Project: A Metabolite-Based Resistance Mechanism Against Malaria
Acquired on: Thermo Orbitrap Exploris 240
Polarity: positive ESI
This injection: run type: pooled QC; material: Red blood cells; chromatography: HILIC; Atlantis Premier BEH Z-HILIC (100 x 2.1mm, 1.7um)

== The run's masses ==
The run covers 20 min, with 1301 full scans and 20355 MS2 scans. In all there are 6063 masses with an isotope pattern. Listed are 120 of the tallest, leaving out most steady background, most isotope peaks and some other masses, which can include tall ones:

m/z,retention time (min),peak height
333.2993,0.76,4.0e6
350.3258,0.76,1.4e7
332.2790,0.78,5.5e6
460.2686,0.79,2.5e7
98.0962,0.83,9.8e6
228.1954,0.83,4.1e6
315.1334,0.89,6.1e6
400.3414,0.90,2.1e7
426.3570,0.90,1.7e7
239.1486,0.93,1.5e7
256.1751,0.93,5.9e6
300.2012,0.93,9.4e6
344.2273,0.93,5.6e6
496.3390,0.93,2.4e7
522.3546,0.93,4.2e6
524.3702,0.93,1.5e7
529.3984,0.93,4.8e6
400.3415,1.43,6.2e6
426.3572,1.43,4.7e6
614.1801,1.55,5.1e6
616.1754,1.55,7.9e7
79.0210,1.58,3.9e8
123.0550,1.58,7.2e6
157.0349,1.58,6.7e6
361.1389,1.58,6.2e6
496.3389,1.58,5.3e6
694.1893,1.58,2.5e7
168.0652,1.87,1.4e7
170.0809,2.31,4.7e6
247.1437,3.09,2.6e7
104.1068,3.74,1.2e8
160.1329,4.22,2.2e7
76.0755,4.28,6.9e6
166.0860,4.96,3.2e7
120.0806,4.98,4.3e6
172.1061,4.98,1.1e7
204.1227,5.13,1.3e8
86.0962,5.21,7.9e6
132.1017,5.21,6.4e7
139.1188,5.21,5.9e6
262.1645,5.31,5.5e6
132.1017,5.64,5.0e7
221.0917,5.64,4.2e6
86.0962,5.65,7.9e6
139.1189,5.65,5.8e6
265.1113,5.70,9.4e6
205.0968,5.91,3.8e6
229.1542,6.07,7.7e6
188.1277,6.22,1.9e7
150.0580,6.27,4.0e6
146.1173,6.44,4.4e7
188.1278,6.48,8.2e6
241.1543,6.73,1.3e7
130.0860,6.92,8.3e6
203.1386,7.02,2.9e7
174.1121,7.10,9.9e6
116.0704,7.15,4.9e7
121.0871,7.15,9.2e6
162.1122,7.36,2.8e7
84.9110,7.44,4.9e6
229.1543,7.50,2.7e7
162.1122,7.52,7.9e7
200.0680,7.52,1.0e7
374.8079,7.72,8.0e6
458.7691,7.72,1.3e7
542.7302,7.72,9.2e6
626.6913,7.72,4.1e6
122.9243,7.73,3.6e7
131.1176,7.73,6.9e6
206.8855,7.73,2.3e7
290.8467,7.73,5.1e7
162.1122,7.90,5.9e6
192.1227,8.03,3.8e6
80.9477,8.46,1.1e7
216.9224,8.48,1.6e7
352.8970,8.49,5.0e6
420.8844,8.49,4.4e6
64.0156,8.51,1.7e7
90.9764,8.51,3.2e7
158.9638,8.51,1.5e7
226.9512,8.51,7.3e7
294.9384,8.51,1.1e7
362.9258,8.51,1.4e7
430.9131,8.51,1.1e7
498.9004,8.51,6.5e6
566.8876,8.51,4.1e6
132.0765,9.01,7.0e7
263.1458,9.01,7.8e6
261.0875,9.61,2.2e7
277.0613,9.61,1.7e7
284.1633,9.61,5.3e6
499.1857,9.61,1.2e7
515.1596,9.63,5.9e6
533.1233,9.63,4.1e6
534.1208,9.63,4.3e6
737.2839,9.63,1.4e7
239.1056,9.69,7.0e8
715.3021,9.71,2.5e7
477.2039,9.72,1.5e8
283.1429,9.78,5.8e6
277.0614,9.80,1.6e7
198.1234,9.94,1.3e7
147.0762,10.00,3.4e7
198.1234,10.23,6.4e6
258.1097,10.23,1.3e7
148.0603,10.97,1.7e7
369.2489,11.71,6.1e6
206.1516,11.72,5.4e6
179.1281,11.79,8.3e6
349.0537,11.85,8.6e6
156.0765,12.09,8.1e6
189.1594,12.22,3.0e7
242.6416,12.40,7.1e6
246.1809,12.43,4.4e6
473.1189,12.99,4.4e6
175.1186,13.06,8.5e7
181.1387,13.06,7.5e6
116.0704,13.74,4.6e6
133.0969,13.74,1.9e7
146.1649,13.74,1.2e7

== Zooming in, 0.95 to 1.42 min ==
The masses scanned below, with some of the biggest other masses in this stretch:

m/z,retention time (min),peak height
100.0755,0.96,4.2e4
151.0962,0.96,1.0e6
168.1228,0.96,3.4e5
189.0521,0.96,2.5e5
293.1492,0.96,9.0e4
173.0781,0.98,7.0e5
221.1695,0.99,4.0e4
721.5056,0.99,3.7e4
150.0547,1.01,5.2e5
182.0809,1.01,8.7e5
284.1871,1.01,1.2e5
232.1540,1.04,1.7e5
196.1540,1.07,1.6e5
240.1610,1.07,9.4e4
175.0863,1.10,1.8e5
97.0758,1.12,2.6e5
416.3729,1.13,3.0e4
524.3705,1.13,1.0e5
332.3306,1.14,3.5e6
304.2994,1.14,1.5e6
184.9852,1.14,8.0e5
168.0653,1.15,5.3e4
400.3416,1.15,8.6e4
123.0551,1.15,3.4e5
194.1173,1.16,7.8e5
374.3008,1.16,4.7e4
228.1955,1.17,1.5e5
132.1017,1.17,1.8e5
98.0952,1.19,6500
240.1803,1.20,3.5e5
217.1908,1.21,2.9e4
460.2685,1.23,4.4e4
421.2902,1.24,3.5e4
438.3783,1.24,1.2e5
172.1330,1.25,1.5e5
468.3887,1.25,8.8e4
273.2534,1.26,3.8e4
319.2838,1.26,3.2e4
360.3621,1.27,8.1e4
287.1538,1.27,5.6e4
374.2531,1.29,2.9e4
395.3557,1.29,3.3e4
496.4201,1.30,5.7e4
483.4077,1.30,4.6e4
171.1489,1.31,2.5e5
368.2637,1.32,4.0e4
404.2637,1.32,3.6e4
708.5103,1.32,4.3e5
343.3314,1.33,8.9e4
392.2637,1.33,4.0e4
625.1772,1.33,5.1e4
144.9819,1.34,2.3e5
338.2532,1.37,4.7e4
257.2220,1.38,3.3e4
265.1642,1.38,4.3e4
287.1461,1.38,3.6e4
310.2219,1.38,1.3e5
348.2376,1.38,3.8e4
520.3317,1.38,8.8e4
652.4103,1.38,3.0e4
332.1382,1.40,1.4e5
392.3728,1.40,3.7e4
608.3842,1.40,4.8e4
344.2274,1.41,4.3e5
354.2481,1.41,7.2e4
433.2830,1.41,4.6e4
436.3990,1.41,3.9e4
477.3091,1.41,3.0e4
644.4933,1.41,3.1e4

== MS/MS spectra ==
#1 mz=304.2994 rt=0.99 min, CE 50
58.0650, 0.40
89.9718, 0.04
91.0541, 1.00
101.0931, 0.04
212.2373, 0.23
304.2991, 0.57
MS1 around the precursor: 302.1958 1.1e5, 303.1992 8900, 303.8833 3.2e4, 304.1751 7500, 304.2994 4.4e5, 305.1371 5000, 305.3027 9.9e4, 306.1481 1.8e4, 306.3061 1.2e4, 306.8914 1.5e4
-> Fragments: 212.2373 C14H30N+, 91.0541 C7H7+, 58.0650 C3H8N+. The ion is C21H38N+. Likely class: Benzene and substituted derivatives.

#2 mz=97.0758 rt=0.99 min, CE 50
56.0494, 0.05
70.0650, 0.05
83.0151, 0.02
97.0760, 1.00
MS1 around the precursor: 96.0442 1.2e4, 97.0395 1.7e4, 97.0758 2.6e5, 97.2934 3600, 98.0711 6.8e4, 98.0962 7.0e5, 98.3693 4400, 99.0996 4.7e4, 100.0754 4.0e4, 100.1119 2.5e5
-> Fragments: 70.0650 C4H8N+, 56.0494 C3H6N+. The ion is C5H9N2+.

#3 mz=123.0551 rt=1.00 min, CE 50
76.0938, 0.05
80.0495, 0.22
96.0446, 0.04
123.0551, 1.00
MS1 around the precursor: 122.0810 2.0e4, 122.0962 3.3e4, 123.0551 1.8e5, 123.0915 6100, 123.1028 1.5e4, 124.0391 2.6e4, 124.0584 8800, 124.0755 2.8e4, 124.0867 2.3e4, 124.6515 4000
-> Precursor loses HCN to 96.0446, HNCO to 80.0495. Assigned ions: 96.0446 C5H6NO+, 80.0495 C5H6N+. [M+H]+ of C6H6N2O; best candidate, uncertain: Nicotinamide, NC(=O)c1cccnc1.
Chance of each structure for C6H6N2O [M+H]+: Nicotinamide, NC(=O)c1cccnc1 (56%) | Isonicotinamide, NC(=O)c1ccncc1 (11%) | other (33%)

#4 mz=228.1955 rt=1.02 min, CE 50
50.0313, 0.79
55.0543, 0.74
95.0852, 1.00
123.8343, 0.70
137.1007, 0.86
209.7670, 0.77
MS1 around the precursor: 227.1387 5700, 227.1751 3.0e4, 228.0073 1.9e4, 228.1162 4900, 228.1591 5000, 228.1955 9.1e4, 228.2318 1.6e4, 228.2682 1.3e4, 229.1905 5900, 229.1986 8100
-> Assigned ions: 95.0852 C7H11+, 55.0543 C4H7+. The ion is C13H26NO2+. Some main peaks are unassigned, so the spectrum may be mixed.

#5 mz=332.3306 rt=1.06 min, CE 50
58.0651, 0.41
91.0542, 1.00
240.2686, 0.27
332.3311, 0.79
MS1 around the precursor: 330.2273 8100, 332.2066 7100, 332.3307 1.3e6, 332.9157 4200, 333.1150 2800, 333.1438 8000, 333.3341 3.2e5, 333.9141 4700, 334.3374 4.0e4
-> Fragments: 240.2686 C16H34N+, 91.0542 C7H7+, 58.0651 C3H8N+. The ion is C23H42N+.

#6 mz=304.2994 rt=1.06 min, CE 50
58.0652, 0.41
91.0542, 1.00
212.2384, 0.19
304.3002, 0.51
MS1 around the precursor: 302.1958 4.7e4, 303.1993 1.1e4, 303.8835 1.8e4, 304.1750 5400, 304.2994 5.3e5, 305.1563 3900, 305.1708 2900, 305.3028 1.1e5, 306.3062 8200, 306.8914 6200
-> Assigned ions: 91.0542 C7H7+, 58.0652 C3H8N+. [M]+ of C21H38N: Benzododecinium, CCCCCCCCCCCC[N+](C)(C)Cc1ccccc1, or an isomer much like it. Likely class: Benzene and substituted derivatives.

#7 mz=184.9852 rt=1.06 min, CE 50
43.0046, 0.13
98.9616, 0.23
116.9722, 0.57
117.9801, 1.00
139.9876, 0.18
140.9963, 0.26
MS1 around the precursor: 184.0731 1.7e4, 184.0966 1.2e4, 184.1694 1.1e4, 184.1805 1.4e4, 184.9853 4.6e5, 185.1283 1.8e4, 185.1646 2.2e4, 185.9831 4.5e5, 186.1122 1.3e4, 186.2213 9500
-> Likely inorganic or metal-containing ion.

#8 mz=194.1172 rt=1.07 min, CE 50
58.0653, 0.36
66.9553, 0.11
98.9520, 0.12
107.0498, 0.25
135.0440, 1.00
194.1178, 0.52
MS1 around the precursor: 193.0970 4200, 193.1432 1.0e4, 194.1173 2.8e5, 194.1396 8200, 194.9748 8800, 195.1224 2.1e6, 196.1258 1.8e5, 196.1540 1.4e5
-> Precursor loses C3H9N to 135.0440. No confident formula. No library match.

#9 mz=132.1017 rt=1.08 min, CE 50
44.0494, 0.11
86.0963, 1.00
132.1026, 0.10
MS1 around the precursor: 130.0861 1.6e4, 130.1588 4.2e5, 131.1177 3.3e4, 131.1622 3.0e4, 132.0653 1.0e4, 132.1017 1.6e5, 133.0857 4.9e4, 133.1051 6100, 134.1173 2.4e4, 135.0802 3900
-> Fragment formulas: 86.0963 C5H12N+, 44.0494 C2H6N+. Ion C6H14NO2+, likely [M+H]+ of C6H13NO2; structure open. Likely class: Carboxylic acids and derivatives.
Chance of each structure for C6H13NO2 [M+H]+: Leucine, CC(C)CC(N)C(=O)O (38%) | other (62%)

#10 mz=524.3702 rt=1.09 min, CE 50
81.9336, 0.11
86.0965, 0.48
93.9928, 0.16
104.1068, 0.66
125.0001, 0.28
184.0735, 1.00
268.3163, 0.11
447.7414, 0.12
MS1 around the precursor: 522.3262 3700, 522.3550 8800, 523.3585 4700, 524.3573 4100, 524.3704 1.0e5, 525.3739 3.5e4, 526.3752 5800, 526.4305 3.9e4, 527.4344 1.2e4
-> Assigned ions: 184.0735 C5H15NO4P+, 125.0001 C2H6O4P+, 104.1068 C5H14NO+, 93.9928 C4NO2+, 86.0965 C5H12N+. [M+H]+ of LPC 18:0, C26H54NO7P (rule-based lipid annotation).

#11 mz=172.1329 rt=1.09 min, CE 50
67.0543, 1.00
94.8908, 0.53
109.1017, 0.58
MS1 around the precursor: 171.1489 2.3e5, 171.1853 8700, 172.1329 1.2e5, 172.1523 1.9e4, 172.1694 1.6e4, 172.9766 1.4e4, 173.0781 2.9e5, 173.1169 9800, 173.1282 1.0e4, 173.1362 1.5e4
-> Fragment formulas: 109.1017 C8H13+, 67.0543 C5H7+. The ion is C9H18NO2+.

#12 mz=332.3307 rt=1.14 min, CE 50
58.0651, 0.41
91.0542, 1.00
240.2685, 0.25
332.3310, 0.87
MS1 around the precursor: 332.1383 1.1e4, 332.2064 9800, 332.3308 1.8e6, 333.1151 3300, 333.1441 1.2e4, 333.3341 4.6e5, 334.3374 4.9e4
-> Assigned product ions: 91.0542 C7H7+, 58.0651 C3H8N+. [M]+ of C23H42N: Benzyl-dimethyl-tetradecylammonium, CCCCCCCCCCCCCC[N+](C)(C)Cc1ccccc1, or an isomer much like it. Likely class: Benzene and substituted derivatives.

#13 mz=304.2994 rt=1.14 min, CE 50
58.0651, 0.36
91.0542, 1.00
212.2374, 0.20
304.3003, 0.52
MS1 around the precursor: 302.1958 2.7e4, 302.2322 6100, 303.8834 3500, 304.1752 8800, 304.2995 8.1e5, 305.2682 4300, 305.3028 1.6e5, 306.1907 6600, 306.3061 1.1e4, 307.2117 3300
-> Assigned ions: 91.0542 C7H7+, 58.0651 C3H8N+. The ion is C21H38N+. Likely class: Benzene and substituted derivatives.

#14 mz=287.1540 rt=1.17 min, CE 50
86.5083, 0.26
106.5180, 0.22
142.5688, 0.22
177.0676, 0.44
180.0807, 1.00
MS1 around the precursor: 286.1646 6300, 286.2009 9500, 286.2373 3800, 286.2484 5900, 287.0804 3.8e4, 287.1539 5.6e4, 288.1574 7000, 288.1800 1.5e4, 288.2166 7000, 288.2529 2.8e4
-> Ion formula probably C20H19N2+. A better scan would help confirm this. Some main peaks are unassigned, so the spectrum may be mixed.

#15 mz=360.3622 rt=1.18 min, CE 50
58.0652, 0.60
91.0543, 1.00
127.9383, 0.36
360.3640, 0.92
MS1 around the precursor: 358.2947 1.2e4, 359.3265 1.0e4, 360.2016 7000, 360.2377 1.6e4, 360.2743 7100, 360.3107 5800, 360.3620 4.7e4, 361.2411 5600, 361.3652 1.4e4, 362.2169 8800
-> Assigned ions: 91.0543 C7H7+, 58.0652 C3H8N+. Likely Cetalkonium, CCCCCCCCCCCCCCCC[N+](C)(C)Cc1ccccc1 or a close isomer (C25H46N, [M]+).

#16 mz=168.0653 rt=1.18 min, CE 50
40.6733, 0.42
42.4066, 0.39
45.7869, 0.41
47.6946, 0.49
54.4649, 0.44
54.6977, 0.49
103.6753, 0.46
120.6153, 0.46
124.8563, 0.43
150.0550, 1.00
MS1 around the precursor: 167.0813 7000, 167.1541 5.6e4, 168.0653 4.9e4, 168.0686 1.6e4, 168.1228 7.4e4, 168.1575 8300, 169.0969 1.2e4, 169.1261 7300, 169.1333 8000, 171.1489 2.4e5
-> Precursor loses H2O to 150.0550. The ion is C8H10NO3+. A better scan would help confirm this. Some main peaks are unassigned, so the spectrum may be mixed. The spectrum may be mixed.

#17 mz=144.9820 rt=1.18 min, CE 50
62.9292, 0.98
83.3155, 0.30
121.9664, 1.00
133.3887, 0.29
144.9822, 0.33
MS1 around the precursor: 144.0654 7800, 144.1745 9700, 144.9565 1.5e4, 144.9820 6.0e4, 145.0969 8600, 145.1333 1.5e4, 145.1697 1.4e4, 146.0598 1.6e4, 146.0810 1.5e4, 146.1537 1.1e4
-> Likely inorganic or metal-containing ion.

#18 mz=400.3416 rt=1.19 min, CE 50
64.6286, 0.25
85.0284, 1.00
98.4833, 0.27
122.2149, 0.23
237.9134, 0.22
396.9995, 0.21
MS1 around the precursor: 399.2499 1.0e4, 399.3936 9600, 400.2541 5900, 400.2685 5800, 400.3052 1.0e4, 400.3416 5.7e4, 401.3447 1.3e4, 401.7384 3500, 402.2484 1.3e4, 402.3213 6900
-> The ion is C23H46NO4+. Some main peaks are unassigned, so the spectrum may be mixed.

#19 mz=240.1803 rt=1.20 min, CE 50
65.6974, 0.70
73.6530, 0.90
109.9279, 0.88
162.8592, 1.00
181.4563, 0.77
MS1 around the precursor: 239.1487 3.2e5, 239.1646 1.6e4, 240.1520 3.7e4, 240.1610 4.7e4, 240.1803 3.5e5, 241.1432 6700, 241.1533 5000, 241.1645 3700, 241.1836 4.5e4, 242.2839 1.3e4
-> The ion is C10H26NO5+. A better scan would help confirm this. Some main peaks are unassigned, so the spectrum may be mixed.

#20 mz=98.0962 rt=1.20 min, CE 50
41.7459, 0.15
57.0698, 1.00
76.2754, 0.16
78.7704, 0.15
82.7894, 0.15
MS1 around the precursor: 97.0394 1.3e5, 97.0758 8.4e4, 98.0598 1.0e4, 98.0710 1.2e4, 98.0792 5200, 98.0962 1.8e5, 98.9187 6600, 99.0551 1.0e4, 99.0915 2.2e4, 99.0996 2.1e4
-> The ion is C6H12N+. A better scan would help confirm this.

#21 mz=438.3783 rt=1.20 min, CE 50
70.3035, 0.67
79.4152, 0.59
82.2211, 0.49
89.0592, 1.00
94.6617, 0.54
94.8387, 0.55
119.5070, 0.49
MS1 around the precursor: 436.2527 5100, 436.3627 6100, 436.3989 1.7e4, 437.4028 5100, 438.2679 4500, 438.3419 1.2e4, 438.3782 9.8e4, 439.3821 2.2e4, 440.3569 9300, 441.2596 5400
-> The ion is C23H52NO6+. A better scan would help confirm this. Some main peaks are unassigned, so the spectrum may be mixed.

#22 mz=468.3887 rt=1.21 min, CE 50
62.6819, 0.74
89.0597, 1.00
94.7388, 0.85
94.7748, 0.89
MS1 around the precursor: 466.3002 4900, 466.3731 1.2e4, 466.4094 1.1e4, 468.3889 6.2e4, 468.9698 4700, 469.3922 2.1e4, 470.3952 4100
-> Ion formula probably C24H54NO7+. A better scan would help confirm this. Some main peaks are unassigned, so the spectrum may be mixed.

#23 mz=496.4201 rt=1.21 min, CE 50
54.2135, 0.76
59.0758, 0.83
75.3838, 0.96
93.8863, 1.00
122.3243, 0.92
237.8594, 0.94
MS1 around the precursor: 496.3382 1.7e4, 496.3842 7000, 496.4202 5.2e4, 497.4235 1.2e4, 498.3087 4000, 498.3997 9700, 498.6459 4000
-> Ion formula probably C26H58NO7+. A better scan would help confirm this. Some main peaks are unassigned, so the spectrum may be mixed.

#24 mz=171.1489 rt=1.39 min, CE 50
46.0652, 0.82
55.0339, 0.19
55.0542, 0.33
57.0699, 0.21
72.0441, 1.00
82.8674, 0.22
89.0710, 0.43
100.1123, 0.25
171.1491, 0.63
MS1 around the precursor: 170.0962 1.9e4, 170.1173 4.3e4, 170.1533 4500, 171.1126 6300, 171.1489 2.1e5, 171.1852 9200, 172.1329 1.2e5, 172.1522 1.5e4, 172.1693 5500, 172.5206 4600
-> Assigned product ions: 72.0441 C3H6NO+, 46.0652 C2H8N+. Ion C9H19N2O+, likely [M+H]+ of C9H18N2O; structure open. Likely class: Organic carbonic acids and derivatives.
Chance of each structure for C9H18N2O [M+H]+: 3-Cyclohexyl-1,1-dimethylurea, CN(C)C(=O)NC1CCCCC1 (19%) | other (81%)

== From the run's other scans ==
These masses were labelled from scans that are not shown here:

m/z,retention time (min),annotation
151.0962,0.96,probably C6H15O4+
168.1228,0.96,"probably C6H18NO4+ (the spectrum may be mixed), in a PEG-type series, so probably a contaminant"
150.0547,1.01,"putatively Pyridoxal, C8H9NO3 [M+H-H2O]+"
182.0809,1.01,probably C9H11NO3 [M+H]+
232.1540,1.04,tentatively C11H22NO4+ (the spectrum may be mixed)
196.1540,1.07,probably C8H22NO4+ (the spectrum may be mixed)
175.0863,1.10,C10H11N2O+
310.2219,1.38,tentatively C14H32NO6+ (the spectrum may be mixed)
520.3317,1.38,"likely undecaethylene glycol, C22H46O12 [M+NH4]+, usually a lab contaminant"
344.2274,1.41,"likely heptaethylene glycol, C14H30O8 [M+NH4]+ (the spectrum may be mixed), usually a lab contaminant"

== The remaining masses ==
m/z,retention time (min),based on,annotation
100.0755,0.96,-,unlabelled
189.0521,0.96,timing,probably [M+K]+ of the molecule that gives 151.0962 (C6H14O4)
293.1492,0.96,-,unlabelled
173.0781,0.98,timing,probably [M+Na]+ of the molecule that gives 151.0962 (C6H14O4)
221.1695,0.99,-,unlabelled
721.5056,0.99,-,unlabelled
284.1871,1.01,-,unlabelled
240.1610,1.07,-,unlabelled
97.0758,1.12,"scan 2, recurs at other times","C5H9N2+ (perhaps background, or a peak's tail)"
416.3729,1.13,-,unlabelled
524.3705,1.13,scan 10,"LPC 18:0, C26H54NO7P [M+H]+"
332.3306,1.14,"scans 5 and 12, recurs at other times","Benzyl-dimethyl-tetradecylammonium or an isomer, C23H42N [M]+, usually a lab contaminant (perhaps background, or a peak's tail)"
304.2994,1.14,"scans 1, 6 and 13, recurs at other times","Benzododecinium or an isomer, C21H38N [M]+, usually a lab contaminant (perhaps background, or a peak's tail)"
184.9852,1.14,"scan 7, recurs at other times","probably an inorganic or metal-containing ion (perhaps background, or a peak's tail)"
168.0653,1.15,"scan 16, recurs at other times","probably C8H10NO3+ (the spectrum may be mixed) (perhaps background, or a peak's tail)"
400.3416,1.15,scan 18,probably C23H46NO4+ (the spectrum may be mixed)
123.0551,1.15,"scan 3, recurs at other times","tentatively Nicotinamide, C6H6N2O [M+H]+ (perhaps background, or a peak's tail)"
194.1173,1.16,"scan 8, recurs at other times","unlabelled (perhaps background, or a peak's tail)"
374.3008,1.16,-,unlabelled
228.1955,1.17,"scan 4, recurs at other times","probably C13H26NO2+ (the spectrum may be mixed) (perhaps background, or a peak's tail)"
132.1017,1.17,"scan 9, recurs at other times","probably C6H13NO2 [M+H]+ (perhaps background, or a peak's tail)"
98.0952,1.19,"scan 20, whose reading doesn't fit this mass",unlabelled
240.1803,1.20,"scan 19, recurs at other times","probably C10H26NO5+ (the spectrum may be mixed) (perhaps background, or a peak's tail)"
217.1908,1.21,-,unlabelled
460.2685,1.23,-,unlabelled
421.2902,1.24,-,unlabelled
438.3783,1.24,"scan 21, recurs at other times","probably C23H52NO6+ (the spectrum may be mixed) (perhaps background, or a peak's tail)"
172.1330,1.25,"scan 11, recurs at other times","C9H18NO2+ (perhaps background, or a peak's tail)"
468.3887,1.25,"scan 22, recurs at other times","tentatively C24H54NO7+ (the spectrum may be mixed) (perhaps background, or a peak's tail)"
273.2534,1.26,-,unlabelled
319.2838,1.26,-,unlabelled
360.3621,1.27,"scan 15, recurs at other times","likely Cetalkonium or an isomer, C25H46N [M]+, usually a lab contaminant (perhaps background, or a peak's tail)"
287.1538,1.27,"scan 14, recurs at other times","tentatively C20H19N2+ (the spectrum may be mixed) (perhaps background, or a peak's tail)"
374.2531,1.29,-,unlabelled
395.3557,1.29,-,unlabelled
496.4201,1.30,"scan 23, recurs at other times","tentatively C26H58NO7+ (the spectrum may be mixed) (perhaps background, or a peak's tail)"
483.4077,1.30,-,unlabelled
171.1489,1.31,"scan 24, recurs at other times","probably C9H18N2O [M+H]+ (perhaps background, or a peak's tail)"
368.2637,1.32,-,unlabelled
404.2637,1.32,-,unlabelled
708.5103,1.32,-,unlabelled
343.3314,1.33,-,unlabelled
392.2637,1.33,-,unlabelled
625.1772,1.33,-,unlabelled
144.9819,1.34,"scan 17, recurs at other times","probably an inorganic or metal-containing ion (perhaps background, or a peak's tail)"
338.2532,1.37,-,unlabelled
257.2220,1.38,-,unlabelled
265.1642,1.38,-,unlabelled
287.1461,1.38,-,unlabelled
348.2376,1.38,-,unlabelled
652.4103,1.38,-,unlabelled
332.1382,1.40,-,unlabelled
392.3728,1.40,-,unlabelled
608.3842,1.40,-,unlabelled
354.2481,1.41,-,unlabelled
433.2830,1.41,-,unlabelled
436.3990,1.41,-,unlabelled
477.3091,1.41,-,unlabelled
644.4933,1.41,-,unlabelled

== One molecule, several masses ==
- At 0.96 min, 3 masses probably come from one molecule, C6H14O4: 151.0962 [M+H]+, 173.0781 [M+Na]+ and 189.0521 [M+K]+.